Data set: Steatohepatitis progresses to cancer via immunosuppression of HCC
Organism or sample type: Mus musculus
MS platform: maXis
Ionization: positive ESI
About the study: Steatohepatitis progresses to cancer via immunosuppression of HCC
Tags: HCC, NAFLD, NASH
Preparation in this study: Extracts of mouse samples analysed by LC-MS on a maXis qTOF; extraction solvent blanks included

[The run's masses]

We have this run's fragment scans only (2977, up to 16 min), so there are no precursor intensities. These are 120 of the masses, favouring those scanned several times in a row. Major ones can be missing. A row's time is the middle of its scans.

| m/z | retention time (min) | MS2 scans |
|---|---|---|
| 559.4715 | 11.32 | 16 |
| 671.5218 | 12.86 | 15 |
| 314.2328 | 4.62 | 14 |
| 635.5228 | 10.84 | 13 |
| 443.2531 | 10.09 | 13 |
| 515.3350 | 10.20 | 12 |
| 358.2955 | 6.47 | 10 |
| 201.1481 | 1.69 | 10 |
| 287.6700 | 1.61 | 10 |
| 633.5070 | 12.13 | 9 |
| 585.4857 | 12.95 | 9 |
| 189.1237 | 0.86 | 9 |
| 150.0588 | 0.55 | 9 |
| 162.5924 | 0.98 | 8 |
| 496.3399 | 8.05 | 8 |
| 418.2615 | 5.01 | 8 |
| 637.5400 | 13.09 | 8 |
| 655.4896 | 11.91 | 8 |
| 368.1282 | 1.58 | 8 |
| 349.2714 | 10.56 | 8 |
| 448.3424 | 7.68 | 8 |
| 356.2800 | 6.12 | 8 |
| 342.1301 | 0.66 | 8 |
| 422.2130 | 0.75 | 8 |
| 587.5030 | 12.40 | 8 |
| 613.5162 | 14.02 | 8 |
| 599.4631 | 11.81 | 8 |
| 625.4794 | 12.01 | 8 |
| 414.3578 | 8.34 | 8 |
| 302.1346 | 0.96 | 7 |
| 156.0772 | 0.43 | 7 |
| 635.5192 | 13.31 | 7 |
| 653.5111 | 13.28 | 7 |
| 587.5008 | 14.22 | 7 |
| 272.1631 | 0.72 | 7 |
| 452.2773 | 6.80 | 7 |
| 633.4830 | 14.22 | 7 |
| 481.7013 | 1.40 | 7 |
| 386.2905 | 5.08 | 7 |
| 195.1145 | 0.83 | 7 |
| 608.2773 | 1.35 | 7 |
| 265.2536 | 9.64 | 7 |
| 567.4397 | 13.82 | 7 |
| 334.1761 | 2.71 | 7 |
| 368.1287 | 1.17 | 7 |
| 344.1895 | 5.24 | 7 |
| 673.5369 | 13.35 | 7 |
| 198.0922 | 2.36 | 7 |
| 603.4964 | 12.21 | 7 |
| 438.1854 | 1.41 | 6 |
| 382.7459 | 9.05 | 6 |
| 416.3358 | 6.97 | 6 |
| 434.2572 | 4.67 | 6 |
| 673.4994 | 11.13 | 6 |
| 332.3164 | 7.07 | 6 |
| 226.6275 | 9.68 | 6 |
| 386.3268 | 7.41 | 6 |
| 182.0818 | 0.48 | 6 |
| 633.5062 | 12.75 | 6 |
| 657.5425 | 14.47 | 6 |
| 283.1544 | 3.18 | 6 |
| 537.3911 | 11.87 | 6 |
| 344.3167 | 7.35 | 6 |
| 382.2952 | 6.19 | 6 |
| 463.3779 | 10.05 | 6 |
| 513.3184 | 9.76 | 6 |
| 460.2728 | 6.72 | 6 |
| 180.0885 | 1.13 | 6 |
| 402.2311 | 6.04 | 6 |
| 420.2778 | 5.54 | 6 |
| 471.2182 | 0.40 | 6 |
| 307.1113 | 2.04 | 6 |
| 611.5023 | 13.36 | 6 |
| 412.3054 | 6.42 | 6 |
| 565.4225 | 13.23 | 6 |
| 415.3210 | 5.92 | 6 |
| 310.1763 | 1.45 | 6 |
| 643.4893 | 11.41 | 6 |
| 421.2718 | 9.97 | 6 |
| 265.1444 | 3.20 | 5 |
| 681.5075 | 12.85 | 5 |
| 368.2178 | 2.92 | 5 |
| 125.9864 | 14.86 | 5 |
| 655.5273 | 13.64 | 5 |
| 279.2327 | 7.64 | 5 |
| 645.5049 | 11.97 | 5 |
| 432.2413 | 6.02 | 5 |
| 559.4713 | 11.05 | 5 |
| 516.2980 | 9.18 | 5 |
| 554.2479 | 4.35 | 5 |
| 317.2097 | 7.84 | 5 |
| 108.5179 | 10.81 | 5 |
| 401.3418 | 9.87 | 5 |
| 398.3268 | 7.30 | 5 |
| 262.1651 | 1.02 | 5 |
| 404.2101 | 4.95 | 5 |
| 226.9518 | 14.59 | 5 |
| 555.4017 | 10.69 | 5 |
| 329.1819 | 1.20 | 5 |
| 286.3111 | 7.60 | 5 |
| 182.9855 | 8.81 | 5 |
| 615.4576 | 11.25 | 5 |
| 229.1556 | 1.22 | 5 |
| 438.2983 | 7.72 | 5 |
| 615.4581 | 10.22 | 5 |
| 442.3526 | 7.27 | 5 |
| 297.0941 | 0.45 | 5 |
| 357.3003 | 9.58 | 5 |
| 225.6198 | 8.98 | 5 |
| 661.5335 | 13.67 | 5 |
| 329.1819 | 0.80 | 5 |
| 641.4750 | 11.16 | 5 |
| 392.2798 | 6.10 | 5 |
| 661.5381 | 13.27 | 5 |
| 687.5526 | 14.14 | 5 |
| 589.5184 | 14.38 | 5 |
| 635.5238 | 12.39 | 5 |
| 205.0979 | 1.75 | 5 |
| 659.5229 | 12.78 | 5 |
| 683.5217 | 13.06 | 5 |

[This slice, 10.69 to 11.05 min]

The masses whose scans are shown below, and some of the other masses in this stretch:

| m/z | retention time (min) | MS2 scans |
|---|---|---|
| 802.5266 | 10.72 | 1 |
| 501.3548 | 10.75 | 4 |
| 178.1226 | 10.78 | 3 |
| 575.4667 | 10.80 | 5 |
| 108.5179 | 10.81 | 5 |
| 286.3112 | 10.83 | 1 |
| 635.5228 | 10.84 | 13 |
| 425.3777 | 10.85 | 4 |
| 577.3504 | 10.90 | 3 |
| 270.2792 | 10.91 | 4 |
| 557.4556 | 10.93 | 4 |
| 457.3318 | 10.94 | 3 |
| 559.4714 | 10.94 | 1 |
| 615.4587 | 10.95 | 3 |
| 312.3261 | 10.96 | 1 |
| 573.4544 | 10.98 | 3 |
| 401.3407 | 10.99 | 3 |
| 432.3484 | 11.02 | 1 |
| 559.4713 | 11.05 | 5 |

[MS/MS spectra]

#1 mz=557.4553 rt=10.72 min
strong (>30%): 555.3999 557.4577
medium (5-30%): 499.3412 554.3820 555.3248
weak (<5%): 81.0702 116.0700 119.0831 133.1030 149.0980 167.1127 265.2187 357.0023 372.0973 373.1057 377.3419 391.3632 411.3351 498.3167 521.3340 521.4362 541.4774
Ion formula probably C36H61O4+. A better scan would help confirm this. Some main peaks are unassigned, so the spectrum may be mixed.

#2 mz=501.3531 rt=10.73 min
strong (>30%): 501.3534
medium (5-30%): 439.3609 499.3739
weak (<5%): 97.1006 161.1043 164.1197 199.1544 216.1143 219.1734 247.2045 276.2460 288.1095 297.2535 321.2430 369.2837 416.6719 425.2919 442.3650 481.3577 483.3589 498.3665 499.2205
Low-mass fragments fit 97.1006 C7H13+. Formula: undetermined. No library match.

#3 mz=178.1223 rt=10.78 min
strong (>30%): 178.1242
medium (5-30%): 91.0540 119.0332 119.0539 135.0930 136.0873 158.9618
Ion formula probably C11H16NO+.

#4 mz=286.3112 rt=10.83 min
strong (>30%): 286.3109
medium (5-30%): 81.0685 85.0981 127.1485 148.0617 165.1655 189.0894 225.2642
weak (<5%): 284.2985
Ion formula probably C18H40NO+.

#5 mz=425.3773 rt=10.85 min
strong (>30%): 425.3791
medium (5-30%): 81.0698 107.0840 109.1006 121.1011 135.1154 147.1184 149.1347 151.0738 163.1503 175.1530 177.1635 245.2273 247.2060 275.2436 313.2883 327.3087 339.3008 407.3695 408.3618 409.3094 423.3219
Ion formula probably C30H49O+.

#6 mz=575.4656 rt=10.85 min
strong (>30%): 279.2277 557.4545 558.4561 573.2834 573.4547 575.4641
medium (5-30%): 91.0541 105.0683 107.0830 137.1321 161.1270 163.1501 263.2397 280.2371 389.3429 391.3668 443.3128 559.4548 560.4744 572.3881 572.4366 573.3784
Ion formula probably C36H63O5+.

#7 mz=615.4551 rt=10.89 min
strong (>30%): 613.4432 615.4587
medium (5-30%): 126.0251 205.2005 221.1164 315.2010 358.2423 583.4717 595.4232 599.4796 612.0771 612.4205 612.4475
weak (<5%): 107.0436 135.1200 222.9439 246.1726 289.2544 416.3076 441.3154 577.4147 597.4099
Ion formula probably C36H64NaO6+. A better scan would help confirm this.

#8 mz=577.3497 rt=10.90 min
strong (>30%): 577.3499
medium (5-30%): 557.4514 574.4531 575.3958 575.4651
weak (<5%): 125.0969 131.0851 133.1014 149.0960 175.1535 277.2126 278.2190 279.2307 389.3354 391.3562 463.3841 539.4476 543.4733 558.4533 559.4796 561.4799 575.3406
Ion formula probably C34H50NaO6+. This ion alone may not settle the call.

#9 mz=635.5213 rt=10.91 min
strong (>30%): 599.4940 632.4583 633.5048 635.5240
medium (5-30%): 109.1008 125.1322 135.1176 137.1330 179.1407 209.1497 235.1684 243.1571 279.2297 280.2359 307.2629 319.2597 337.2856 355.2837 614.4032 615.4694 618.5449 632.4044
Ion formula probably C39H71O6+. A better scan would help confirm this.

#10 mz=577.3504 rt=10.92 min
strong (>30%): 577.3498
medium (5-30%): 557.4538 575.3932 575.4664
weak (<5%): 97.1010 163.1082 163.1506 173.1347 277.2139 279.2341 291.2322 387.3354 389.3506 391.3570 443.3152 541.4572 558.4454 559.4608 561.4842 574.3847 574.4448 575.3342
Ion formula probably C34H50NaO6+. This ion alone may not settle the call.

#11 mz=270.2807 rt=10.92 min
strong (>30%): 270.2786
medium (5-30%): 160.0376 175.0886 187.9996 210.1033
Ion formula probably C17H36NO+. A better scan would help confirm this.

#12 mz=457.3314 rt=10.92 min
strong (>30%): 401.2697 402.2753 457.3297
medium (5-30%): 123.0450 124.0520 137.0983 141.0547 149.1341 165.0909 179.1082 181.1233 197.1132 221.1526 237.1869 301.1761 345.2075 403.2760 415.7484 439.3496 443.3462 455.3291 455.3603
Ion formula probably C29H45O4+.
Annotated peaks: 123.0450 = C7H7O2+; 141.0547 = C7H9O3+; 165.0909 = C10H13O2+; 181.1233 = C11H17O2+; 221.1526 = C14H21O2+; 345.2075 = C21H29O4+ (loss of C8H16); 401.2697 = C25H37O4+ (loss of C4H8); 457.3297 = C29H45O4+ (precursor)

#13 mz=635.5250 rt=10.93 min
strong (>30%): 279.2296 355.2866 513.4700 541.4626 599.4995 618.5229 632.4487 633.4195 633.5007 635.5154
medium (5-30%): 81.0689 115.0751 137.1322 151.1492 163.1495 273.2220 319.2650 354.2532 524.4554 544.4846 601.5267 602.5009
Low-mass fragments fit 151.1492 C11H19+, 137.1322 C10H17+. Formula: undetermined. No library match.

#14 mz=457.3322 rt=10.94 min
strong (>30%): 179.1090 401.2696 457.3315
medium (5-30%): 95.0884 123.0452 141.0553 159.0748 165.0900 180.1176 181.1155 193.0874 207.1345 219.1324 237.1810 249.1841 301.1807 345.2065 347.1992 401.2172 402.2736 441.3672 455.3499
Ion formula probably C29H45O4+.
Annotated peaks: 123.0452 = C7H7O2+; 141.0553 = C7H9O3+; 193.0874 = C11H13O3+; 249.1841 = C16H25O2+; 301.1807 = C19H25O3+ (loss of C10H20O); 345.2065 = C21H29O4+ (loss of C8H16); 401.2696 = C25H37O4+ (loss of C4H8); 457.3315 = C29H45O4+ (precursor)

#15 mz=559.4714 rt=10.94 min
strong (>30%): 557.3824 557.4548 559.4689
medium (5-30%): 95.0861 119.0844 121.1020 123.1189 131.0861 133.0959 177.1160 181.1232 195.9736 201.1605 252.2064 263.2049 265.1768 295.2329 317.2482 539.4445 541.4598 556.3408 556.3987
Ion formula probably C36H63O4+.

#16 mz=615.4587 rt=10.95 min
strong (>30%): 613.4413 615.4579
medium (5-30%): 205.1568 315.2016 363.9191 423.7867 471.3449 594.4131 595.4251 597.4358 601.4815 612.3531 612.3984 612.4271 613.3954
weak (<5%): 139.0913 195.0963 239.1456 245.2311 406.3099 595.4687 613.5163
Ion formula probably C36H64NaO6+.

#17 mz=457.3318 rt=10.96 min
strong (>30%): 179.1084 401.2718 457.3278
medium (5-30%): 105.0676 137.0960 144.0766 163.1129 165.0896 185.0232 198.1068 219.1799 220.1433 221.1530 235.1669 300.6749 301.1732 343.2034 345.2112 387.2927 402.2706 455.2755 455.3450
Neutral losses: C4H8 to 401.2718. Low-mass fragments fit 163.1129 C11H15O+. Formula: undetermined. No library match.

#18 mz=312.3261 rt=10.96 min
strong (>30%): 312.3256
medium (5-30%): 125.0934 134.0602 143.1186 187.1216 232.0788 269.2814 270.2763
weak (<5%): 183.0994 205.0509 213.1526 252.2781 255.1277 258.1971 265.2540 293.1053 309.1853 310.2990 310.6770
Composition C20H42NO+; not identified further. A better scan would help confirm this.

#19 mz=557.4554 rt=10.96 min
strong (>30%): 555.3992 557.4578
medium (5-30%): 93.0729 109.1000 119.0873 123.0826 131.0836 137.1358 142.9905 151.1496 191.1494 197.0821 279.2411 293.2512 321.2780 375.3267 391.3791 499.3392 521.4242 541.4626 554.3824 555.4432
Ion formula probably C36H61O4+. A better scan would help confirm this.

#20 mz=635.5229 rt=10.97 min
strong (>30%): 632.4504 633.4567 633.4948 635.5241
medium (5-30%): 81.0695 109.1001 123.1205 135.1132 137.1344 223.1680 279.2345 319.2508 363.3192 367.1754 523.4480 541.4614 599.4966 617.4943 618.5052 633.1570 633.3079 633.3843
Ion formula probably C39H71O6+. A better scan would help confirm this. Some main peaks are unassigned, so the spectrum may be mixed.

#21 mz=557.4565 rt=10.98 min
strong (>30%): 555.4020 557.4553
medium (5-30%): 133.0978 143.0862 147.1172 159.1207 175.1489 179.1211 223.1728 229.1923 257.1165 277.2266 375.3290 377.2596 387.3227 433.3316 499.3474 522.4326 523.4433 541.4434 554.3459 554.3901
Ion formula probably C36H61O4+.

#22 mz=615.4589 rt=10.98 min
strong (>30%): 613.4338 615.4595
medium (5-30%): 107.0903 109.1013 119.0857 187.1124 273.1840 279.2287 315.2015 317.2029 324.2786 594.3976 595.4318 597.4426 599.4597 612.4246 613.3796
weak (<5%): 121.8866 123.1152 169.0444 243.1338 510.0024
Ion formula probably C36H64NaO6+. A better scan would help confirm this.

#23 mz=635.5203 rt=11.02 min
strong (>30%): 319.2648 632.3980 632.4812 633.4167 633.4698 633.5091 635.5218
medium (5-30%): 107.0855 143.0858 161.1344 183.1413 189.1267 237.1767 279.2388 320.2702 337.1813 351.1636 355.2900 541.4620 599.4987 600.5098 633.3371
Ion formula probably C39H71O6+. A better scan would help confirm this.

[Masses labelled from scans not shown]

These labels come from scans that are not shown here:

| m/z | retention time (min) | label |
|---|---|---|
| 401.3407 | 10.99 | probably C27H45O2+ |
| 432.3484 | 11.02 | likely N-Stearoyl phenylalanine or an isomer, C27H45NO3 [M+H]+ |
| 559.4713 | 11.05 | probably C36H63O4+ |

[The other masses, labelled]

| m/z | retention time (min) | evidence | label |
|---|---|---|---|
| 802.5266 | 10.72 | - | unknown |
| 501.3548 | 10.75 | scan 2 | unknown |
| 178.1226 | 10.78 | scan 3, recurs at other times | tentatively C11H16NO+ (perhaps background, or a peak's tail) |
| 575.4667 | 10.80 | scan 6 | tentatively C36H63O5+ |
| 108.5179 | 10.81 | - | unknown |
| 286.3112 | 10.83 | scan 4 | tentatively C18H40NO+ |
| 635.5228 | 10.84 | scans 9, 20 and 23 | tentatively C39H71O6+ |
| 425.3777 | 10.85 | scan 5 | tentatively C30H49O+ |
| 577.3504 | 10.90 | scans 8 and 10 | tentatively C34H50NaO6+ |
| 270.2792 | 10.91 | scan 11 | tentatively C17H36NO+ |
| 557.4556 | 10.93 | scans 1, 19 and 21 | tentatively C36H61O4+ (the spectrum may be mixed) |
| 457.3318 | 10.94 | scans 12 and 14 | tentatively C29H45O4+ |
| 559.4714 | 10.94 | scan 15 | tentatively C36H63O4+ |
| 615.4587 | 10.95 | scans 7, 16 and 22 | tentatively C36H64NaO6+ |
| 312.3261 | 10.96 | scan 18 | probably C20H42NO+ |
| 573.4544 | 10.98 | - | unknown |